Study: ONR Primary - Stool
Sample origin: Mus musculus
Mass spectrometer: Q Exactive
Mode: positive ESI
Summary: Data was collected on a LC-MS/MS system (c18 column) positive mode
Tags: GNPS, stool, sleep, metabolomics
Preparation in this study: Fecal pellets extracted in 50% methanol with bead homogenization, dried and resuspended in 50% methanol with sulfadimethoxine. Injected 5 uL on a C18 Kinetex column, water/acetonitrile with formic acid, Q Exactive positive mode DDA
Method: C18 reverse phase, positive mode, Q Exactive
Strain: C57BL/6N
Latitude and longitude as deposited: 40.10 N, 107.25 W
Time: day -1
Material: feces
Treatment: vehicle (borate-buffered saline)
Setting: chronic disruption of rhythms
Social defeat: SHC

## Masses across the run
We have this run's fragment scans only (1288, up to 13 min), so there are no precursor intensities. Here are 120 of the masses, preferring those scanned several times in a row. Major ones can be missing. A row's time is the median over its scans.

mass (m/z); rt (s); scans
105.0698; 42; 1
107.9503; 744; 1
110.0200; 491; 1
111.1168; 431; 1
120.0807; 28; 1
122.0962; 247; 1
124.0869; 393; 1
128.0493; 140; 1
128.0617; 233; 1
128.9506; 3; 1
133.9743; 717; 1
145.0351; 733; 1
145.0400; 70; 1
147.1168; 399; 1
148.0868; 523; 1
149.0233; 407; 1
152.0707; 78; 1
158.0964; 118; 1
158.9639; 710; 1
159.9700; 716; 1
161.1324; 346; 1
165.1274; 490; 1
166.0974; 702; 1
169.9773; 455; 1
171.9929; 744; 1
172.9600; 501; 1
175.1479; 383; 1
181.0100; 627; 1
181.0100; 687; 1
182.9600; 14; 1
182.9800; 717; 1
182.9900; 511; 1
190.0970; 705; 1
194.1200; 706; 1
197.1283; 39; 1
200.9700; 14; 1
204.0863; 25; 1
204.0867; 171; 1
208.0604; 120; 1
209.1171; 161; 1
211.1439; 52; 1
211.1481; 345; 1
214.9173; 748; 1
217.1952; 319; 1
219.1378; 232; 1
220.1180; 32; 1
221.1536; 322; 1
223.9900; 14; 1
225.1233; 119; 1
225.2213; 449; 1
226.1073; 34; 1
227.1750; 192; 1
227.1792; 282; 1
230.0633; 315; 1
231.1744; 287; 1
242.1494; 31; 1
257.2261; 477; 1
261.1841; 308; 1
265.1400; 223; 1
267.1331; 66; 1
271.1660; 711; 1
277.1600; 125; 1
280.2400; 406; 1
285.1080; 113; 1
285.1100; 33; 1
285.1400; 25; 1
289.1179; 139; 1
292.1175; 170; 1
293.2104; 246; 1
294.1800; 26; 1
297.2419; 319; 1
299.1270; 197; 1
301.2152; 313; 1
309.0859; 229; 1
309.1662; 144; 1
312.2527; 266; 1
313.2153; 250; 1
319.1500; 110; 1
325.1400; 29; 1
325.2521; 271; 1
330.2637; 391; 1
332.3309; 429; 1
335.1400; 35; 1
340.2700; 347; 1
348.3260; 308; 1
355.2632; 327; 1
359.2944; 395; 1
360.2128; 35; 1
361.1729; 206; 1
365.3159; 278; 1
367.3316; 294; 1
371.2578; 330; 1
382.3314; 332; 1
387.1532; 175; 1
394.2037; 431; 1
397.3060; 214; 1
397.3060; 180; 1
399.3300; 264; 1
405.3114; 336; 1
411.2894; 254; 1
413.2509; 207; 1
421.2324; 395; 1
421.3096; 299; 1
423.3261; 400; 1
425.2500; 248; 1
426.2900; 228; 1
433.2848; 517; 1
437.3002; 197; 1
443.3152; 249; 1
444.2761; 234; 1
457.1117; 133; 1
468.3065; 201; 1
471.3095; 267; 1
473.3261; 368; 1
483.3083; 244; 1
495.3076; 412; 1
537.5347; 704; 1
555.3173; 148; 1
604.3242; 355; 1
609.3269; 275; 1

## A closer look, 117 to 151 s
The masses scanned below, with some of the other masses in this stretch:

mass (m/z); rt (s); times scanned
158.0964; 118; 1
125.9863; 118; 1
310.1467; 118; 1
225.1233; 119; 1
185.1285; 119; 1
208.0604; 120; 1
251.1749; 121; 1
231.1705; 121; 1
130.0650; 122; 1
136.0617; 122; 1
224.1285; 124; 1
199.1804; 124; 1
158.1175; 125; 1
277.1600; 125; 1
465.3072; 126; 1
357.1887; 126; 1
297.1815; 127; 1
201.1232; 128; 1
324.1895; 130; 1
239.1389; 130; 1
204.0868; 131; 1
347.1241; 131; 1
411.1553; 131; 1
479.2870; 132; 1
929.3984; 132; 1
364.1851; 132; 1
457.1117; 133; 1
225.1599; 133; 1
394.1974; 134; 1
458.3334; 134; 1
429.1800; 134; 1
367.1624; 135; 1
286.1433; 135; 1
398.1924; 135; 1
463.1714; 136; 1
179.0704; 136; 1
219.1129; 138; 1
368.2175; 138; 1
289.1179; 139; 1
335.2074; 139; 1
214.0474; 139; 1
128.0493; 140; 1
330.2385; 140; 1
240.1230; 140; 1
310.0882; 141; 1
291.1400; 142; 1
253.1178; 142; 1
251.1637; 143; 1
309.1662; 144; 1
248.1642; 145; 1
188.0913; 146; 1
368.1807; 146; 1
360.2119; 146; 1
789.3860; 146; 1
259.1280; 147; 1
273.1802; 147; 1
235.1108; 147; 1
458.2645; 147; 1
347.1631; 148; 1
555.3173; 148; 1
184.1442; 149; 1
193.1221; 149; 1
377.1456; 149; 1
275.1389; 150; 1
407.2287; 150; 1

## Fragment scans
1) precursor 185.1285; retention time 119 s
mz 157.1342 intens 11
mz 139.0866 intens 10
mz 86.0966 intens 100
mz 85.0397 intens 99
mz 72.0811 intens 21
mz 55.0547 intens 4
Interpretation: Ion C9H17N2O2+, likely [M+H]+ of C9H16N2O2; structure open. Confidence 0.78.
Fragment ions:
55.0547 C4H7+
72.0811 C4H10N+
85.0397 C3H5N2O+
86.0966 C5H12N+ (loss of C4H5NO2)
139.0866 C7H11N2O+ (loss of C2H6O)
157.1342 C8H17N2O+ (loss of CO)

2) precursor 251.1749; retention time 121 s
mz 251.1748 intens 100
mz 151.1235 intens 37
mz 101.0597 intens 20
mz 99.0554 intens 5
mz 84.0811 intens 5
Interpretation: Composition C14H23N2O2+; not identified further. Confidence 0.98.
Fragment ions:
84.0811 C5H10N+
99.0554 C4H7N2O+
101.0597 C5H9O2+
151.1235 C9H15N2+
251.1748 precursor

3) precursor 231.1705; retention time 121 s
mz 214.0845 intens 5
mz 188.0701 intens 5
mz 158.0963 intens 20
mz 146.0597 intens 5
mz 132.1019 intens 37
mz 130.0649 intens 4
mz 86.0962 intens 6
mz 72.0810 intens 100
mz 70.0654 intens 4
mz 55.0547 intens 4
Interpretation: Ion C11H23N2O3+, likely [M+H]+ of C11H22N2O3; structure open. Confidence 1.00.
Fragment ions:
55.0547 C4H7+
70.0654 C4H8N+
72.0810 C4H10N+
86.0962 C5H12N+
132.1019 C6H14NO2+ (loss of C5H9NO)
Structure candidates for C11H22N2O3 [M+H]+, most likely first:
Valylleucine, CC(C)CC(NC(=O)C(N)C(C)C)C(=O)O 0.18
ValylIsoleucine, CCC(C)C(NC(=O)C(N)C(C)C)C(=O)O 0.06
other 0.76

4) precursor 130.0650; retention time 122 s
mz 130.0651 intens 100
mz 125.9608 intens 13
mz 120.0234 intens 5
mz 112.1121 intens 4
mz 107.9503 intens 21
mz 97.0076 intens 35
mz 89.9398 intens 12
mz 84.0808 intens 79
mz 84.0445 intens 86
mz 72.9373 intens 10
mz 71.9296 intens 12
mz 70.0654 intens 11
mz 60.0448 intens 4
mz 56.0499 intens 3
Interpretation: Ion formula probably C9H8N+. Possibly formed in the source. Some main peaks are unassigned, so the spectrum may be mixed.

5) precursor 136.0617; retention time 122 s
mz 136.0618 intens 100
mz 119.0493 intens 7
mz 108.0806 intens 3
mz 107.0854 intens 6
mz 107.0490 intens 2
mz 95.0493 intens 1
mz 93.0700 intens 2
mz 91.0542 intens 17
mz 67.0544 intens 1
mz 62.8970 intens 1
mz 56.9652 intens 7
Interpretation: Composition C5H6N5+; not identified further.

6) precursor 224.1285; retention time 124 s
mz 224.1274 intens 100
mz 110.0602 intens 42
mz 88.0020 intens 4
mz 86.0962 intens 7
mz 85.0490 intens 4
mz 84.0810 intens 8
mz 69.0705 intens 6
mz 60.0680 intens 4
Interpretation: Composition C12H18NO3+; not identified further. Confidence 0.91.
Fragment ions:
69.0705 C5H9+
84.0810 C5H10N+
86.0962 C5H12N+
88.0020 C2H2NO3+
110.0602 C6H8NO+
224.1274 precursor

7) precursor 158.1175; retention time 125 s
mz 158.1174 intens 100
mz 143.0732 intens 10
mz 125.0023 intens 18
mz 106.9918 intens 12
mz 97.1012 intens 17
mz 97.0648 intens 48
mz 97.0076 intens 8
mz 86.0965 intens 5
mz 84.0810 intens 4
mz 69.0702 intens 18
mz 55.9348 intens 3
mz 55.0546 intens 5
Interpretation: Composition C8H16NO2+; not identified further. Confidence 1.00.
Fragment ions:
55.0546 C4H7+
69.0702 C5H9+ (loss of C3H7NO2)
84.0810 C5H10N+ (loss of C3H6O2)
86.0965 C5H12N+ (loss of C3H4O2)
97.0648 C6H9O+ (loss of C2H7NO)
97.1012 C7H13+ (loss of CH3NO2)
158.1174 precursor

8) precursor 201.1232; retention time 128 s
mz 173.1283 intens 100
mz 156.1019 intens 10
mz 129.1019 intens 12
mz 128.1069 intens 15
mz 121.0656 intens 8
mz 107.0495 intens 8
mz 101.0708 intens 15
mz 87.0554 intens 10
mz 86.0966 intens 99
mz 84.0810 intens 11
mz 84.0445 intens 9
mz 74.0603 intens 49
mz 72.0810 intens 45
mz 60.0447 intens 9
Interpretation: Composition C9H17N2O3+; not identified further. Confidence 1.00. Likely class: Carboxylic acids and derivatives.
Fragment ions:
60.0447 C2H6NO+
72.0810 C4H10N+
74.0603 C3H8NO+
84.0445 C4H6NO+
84.0810 C5H10N+
86.0966 C5H12N+
87.0554 C3H7N2O+
101.0708 C4H9N2O+
107.0495 C7H7O+
121.0656 C8H9O+
128.1069 C7H14NO+ (loss of C2H3NO2)
129.1019 C6H13N2O+ (loss of C3H4O2)
156.1019 C8H14NO2+ (loss of CH3NO)
173.1283 C8H17N2O2+ (loss of CO)

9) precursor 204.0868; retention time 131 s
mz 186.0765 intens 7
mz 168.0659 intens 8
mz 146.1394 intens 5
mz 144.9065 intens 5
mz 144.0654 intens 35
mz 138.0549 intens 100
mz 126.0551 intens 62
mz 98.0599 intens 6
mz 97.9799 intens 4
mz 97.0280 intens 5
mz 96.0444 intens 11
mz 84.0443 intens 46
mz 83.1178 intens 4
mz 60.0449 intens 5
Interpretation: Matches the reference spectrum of N-acetylglucosamine. Formula C8H15NO6, ion [M+H-H2O]+, structure CC(=O)NC1C(O)OC(CO)C(O)C1O. Ambiguous: N-Acetyl-D-Mannosamine (CC(=O)NC(C=O)C(O)C(O)C(O)CO) fits too.
Fragment ions:
60.0449 C2H6NO+
84.0443 C4H6NO+
96.0444 C5H6NO+
97.0280 C5H5O2+
98.0599 C5H8NO+
126.0551 C6H8NO2+ (loss of C2H6O3)
138.0549 C7H8NO2+
144.0654 C6H10NO3+ (loss of C2H4O2)
168.0659 C8H10NO3+ (loss of 2 H2O)
186.0765 C8H12NO4+ (loss of H2O)

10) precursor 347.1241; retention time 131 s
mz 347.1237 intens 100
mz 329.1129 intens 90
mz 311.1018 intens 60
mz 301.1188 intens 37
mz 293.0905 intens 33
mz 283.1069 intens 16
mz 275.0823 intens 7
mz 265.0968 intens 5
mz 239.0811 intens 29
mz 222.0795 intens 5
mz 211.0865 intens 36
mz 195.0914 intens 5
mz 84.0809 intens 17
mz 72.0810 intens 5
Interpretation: Ion C17H19N2O6+, likely [M+H]+ of C17H18N2O6; structure open. Confidence 0.98. Likely class: Harmala alkaloids.
Fragment ions:
72.0810 C4H10N+
84.0809 C5H10N+
195.0914 C13H11N2+
211.0865 C13H11N2O+
239.0811 C14H11N2O2+
265.0968 C16H13N2O2+
275.0823 C17H11N2O2+
283.1069 C16H15N2O3+ (loss of CH2O2 + H2O)
293.0905 C14H15NO6+•
301.1188 C16H17N2O4+ (loss of CH2O2)
311.1018 C17H15N2O4+ (loss of 2 H2O)
329.1129 C17H17N2O5+ (loss of H2O)
347.1237 precursor
Structure candidates for C17H18N2O6 [M+H]+, most likely first:
O=C(O)c1cc2c([nH]c3ccccc32)c(C(O)CC(O)C(O)CO)n1 (in silico) 0.13
O=C(O)C(O)CC(O)C(O)C(O)c1nccc2c1[nH]c1ccccc12 (in silico) 0.04
other 0.83

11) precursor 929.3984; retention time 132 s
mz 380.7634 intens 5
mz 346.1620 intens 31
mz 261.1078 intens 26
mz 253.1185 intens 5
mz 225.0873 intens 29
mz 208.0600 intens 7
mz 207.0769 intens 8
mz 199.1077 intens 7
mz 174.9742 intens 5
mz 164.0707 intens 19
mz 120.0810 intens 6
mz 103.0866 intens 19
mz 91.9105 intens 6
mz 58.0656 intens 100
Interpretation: By mass alone: 120.0810 C8H10N+, 103.0866 C4H11N2O+, 58.0656 C3H8N+. Formula: undetermined. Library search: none.

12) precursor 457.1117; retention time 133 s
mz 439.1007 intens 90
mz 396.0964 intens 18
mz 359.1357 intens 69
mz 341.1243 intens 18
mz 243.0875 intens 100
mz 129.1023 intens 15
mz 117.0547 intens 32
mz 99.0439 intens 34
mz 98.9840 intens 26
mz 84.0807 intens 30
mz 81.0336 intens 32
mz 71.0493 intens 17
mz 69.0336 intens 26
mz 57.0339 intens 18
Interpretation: Putatively flavin mononucleotide (C17H21N4O9P, [M+H]+): OC(Cn1c2nc(=O)[nH]c(=O)c-2nc2cc(C)c(C)cc21)C(O)C(O)COP(=O)(O)O.
Fragment ions:
57.0339 C3H5O+
69.0336 C4H5O+
71.0493 C4H7O+
81.0336 C5H5O+
84.0807 C5H10N+
98.9840 H4O4P+
99.0439 C5H7O2+
117.0547 C5H9O3+
243.0875 C12H11N4O2+ (piece *n1c2nc(=O)[nH]c(=O)c-2nc2cc(C)c(C)cc21)
359.1357 C17H19N4O5+ (loss of H3PO4)
396.0964 C16H19N3O7P+ (loss of CH3NO2)
439.1007 C17H20N4O8P+ (loss of H2O)

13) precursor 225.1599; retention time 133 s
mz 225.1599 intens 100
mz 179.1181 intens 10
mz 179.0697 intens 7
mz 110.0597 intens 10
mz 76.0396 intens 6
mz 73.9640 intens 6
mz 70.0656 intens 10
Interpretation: Ion C12H21N2O2+, likely [M+H]+ of C12H20N2O2; structure open. Confidence 0.75.
Fragment ions:
70.0656 C4H8N+
76.0396 C2H6NO2+
110.0597 C6H8NO+
179.1181 C10H15N2O+ (loss of C2H6O)
225.1599 precursor

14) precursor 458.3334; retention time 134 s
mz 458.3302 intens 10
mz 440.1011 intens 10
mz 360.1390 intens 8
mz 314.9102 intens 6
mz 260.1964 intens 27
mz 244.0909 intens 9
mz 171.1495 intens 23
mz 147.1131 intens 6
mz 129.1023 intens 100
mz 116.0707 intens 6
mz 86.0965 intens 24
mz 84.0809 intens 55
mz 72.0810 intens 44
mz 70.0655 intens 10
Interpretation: Ion C22H44N5O5+, likely [M+H]+ of C22H43N5O5; structure open. Confidence 0.99.
Fragment ions:
70.0655 C4H8N+
72.0810 C4H10N+
84.0809 C5H10N+
86.0965 C5H12N+
116.0707 C5H10NO2+
129.1023 C6H13N2O+
147.1131 C6H15N2O2+
171.1495 C9H19N2O+
260.1964 C12H26N3O3+
458.3302 precursor

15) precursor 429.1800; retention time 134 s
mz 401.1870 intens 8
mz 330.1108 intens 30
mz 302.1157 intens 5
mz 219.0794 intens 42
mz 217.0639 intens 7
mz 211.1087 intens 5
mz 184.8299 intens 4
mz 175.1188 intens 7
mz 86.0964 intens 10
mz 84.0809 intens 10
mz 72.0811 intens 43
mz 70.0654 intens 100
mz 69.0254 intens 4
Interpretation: By mass alone: 86.0964 C5H12N+, 84.0809 C5H10N+, 72.0811 C4H10N+, 70.0654 C4H8N+. Formula candidates: C18H29N4O6S+, score 0.15. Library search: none.

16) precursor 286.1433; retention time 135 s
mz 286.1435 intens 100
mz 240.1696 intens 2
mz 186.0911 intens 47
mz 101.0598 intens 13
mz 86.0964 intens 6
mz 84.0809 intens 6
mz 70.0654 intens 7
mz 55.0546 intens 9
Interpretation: Composition C17H20NO3+; not identified further. Confidence 1.00.
Fragment ions:
55.0546 C4H7+
70.0654 C4H8N+
84.0809 C5H10N+
86.0964 C5H12N+
101.0598 C5H9O2+
186.0911 C12H12NO+
286.1435 precursor

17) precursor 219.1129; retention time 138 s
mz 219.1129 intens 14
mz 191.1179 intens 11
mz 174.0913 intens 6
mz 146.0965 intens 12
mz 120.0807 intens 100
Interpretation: Composition C12H15N2O2+; not identified further. Confidence 1.00. Likely class: Carboxylic acids and derivatives.
Fragment ions:
120.0807 C8H10N+ (loss of C4H5NO2)
146.0965 C10H12N+ (loss of C2H3NO2)
174.0913 C11H12NO+ (loss of CH3NO)
191.1179 C11H15N2O+ (loss of CO)
219.1129 precursor
Structure candidates for C12H14N2O2 [M+H]+, most likely first:
Cyclo(L-Phe-Ala), CC1NC(=O)C(Cc2ccccc2)NC1=O 0.46
other 0.54

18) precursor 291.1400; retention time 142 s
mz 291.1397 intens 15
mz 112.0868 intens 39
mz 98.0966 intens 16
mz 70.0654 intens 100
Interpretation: By mass alone: 112.0868 C5H10N3+, 70.0654 C4H8N+. Formula: undetermined. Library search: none.

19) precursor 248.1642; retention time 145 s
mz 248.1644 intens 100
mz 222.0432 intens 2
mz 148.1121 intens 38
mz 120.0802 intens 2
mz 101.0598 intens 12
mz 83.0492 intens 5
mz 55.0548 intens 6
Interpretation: Composition C15H22NO2+; not identified further. Confidence 1.00.
Fragment ions:
55.0548 C4H7+
83.0492 C5H7O+
101.0598 C5H9O2+
120.0802 C8H10N+
148.1121 C10H14N+
248.1644 precursor

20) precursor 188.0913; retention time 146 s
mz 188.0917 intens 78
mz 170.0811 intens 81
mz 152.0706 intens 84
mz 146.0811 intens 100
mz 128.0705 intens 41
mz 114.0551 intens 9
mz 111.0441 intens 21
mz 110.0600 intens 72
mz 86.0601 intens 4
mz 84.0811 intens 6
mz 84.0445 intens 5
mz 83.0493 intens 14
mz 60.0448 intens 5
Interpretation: Composition C8H14NO4+; not identified further. Confidence 1.00.
Fragment ions:
60.0448 C2H6NO+
83.0493 C5H7O+
84.0445 C4H6NO+
84.0811 C5H10N+
86.0601 C4H8NO+
110.0600 C6H8NO+ (loss of C2H6O3)
111.0441 C6H7O2+ (loss of C2H7NO2)
114.0551 C5H8NO2+ (loss of C3H6O2)
128.0705 C6H10NO2+ (loss of C2H4O2)
146.0811 C6H12NO3+ (loss of C2H2O)
152.0706 C8H10NO2+ (loss of 2 H2O)
170.0811 C8H12NO3+ (loss of H2O)
188.0917 precursor

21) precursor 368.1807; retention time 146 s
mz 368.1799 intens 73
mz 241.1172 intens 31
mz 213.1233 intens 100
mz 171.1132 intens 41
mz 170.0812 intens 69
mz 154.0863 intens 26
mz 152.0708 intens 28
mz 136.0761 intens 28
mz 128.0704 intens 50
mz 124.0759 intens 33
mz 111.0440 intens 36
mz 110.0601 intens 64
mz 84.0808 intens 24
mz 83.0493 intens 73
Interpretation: Ion formula probably C17H26N3O6+. Confidence 0.63.
Fragment ions:
83.0493 C5H7O+
84.0808 C5H10N+
110.0601 C6H8NO+
111.0440 C6H7O2+
124.0759 C7H10NO+
128.0704 C6H10NO2+
136.0761 C8H10NO+
152.0708 C8H10NO2+
154.0863 C8H12NO2+
170.0812 C8H12NO3+
171.1132 C8H15N2O2+
213.1233 C10H17N2O3+
368.1799 precursor

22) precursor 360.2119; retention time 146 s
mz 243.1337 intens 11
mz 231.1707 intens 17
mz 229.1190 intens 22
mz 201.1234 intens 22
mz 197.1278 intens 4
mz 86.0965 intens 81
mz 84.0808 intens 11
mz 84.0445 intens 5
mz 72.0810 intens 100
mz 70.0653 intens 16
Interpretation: Ion C16H30N3O6+, likely [M+H]+ of C16H29N3O6; structure open. Confidence 0.97.
Fragment ions:
70.0653 C4H8N+
72.0810 C4H10N+
84.0445 C4H6NO+
84.0808 C5H10N+
86.0965 C5H12N+
197.1278 C10H17N2O2+
201.1234 C9H17N2O3+
229.1190 C10H17N2O4+
231.1707 C11H23N2O3+
243.1337 C11H19N2O4+

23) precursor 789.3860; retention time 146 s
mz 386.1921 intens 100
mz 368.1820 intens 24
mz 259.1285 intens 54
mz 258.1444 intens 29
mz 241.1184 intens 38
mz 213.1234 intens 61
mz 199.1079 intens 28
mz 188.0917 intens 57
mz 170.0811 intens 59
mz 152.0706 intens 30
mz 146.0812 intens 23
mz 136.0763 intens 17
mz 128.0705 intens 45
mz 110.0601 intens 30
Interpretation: By mass alone: 170.0811 C8H12NO3+, 152.0706 C8H10NO2+, 146.0812 C6H12NO3+, 136.0763 C8H10NO+, 128.0705 C6H10NO2+, 110.0601 C6H8NO+. Formula: undetermined. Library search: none.

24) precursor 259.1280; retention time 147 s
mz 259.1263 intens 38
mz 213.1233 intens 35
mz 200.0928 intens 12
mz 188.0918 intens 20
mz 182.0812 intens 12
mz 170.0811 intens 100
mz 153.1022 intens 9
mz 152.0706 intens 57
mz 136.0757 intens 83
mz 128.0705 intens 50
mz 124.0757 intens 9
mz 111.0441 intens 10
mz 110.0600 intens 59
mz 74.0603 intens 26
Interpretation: Ion C11H19N2O5+, likely [M+H]+ of C11H18N2O5; structure open. Confidence 0.78.
Fragment ions:
74.0603 C3H8NO+
110.0600 C6H8NO+
111.0441 C6H7O2+
124.0757 C7H10NO+
128.0705 C6H10NO2+
136.0757 C8H10NO+
152.0706 C8H10NO2+
153.1022 C8H13N2O+
170.0811 C8H12NO3+ (loss of C3H7NO2)
182.0812 C9H12NO3+ (loss of C2H7NO2)
188.0918 C8H14NO4+ (loss of C3H5NO)
200.0928 C9H14NO4+ (loss of C2H5NO)
213.1233 C10H17N2O3+ (loss of CH2O2)
259.1263 precursor

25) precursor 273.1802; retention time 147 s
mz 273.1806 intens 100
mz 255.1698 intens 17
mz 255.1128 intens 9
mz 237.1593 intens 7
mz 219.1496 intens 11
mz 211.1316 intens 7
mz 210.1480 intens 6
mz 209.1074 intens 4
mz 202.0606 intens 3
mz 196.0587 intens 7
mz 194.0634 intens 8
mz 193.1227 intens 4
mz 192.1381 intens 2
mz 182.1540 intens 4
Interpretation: Ion formula probably C13H25N2O4+. Confidence 0.50.
Fragment ions:
182.1540 C11H20NO+ (loss of C2H5NO3)
192.1381 C12H18NO+
193.1227 C12H17O2+
210.1480 C12H20NO2+ (loss of CH5NO2)
219.1496 C13H19N2O+ (loss of 3 H2O)
237.1593 C13H21N2O2+ (loss of 2 H2O)
255.1698 C13H23N2O3+ (loss of H2O)
273.1806 precursor

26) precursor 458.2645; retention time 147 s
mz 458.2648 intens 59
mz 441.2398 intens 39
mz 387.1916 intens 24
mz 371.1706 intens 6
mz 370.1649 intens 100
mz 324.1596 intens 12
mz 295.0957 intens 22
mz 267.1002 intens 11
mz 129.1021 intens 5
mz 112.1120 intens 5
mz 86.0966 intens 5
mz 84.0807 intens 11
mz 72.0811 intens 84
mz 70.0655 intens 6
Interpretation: Composition C25H36N3O5+; not identified further. This scan alone may not settle the call. Confidence 0.93.
Fragment ions:
70.0655 C4H8N+
72.0811 C4H10N+
84.0807 C5H10N+
86.0966 C5H12N+
112.1120 C7H14N+
129.1021 C6H13N2O+
267.1002 C15H13N3O2+•
324.1596 C20H22NO3+
370.1649 C21H24NO5+ (loss of C4H12N2)
387.1916 C21H27N2O5+ (loss of C4H9N)
441.2398 C25H33N2O5+ (loss of NH3)
458.2648 precursor

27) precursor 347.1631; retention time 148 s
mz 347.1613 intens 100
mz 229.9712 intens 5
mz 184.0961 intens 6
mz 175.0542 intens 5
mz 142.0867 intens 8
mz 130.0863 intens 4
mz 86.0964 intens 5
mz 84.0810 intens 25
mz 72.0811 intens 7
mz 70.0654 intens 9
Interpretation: By mass alone: 142.0867 C7H12NO2+, 130.0863 C6H12NO2+, 86.0964 C5H12N+, 84.0810 C5H10N+, 72.0811 C4H10N+, 70.0654 C4H8N+. Formula candidates: C15H27N2O5S+, score 0.34. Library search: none.

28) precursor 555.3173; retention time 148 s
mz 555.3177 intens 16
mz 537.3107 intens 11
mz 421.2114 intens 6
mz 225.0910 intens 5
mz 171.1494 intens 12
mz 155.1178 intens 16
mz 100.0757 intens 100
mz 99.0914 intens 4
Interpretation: Ion C30H43N4O6+, likely [M+H]+ of C30H42N4O6; structure open. This scan alone may not settle the call. Confidence 0.87.
Fragment ions:
99.0914 C5H11N2+
100.0757 C5H10NO+
155.1178 C8H15N2O+
171.1494 C9H19N2O+
225.0910 C15H13O2+
421.2114 C25H29N2O4+
555.3177 precursor

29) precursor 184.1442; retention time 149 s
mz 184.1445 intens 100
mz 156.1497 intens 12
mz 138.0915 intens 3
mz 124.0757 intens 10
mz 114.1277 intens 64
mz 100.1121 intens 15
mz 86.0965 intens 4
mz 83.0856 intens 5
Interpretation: Ion C9H18N3O+, likely [M+H]+ of C9H17N3O; structure open. Confidence 0.89.
Fragment ions:
83.0856 C6H11+
86.0965 C5H12N+ (loss of C4H6N2O)
100.1121 C6H14N+ (loss of C3H4N2O)
114.1277 C7H16N+ (loss of C2H2N2O)
124.0757 C7H10NO+ (loss of C2H8N2)
138.0915 C8H12NO+ (loss of CH6N2)
156.1497 C8H18N3+ (loss of CO)
184.1445 precursor
Structure candidates for C9H17N3O [M+H]+, most likely first:
CCCCCC1C(=O)N=C(N)N1C (in silico) 0.16
other 0.84

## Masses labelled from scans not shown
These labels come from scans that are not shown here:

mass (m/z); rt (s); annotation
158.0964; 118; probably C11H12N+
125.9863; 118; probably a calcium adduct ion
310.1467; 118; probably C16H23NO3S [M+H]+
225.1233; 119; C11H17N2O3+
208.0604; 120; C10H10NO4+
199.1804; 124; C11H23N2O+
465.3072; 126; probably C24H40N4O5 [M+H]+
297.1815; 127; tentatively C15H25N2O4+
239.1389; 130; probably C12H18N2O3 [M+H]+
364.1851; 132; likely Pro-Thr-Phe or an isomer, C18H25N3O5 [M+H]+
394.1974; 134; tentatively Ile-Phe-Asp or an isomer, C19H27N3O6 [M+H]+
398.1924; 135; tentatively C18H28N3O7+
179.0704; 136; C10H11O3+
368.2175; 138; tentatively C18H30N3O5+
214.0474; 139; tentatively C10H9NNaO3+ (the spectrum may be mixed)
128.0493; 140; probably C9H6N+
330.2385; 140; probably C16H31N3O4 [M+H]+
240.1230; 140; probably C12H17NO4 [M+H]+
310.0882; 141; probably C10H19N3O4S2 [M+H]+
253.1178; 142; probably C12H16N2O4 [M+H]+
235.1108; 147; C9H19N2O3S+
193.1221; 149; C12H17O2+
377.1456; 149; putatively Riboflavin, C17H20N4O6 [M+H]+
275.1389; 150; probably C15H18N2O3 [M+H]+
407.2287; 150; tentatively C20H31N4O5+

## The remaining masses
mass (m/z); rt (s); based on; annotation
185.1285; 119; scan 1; probably C9H16N2O2 [M+H]+
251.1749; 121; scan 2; C14H23N2O2+
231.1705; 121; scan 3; probably C11H22N2O3 [M+H]+
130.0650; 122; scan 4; tentatively C9H8N+ (the spectrum may be mixed)
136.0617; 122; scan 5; probably C5H6N5+
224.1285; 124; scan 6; C12H18NO3+
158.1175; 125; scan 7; C8H16NO2+
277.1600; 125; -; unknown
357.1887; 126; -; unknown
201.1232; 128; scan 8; C9H17N2O3+
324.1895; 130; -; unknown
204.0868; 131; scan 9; putatively N-acetylglucosamine or an isomer, C8H15NO6 [M+H-H2O]+
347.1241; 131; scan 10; probably C17H18N2O6 [M+H]+
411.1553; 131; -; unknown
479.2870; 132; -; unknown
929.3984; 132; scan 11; unknown
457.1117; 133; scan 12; putatively flavin mononucleotide, C17H21N4O9P [M+H]+
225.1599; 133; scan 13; probably C12H20N2O2 [M+H]+
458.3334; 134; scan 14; probably C22H43N5O5 [M+H]+
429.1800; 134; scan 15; unknown
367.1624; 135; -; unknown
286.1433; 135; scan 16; C17H20NO3+
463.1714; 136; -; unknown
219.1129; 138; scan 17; C12H15N2O2+
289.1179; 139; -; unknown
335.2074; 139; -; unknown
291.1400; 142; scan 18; unknown
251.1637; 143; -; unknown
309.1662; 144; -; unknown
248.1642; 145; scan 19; C15H22NO2+
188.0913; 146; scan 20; C8H14NO4+
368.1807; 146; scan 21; tentatively C17H26N3O6+
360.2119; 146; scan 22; probably C16H29N3O6 [M+H]+
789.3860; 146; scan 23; unknown
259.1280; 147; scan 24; probably C11H18N2O5 [M+H]+
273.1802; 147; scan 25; tentatively C13H25N2O4+
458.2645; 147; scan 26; probably C25H36N3O5+
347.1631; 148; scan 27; unknown
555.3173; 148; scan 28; probably C30H42N4O6 [M+H]+
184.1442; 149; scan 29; probably C9H17N3O [M+H]+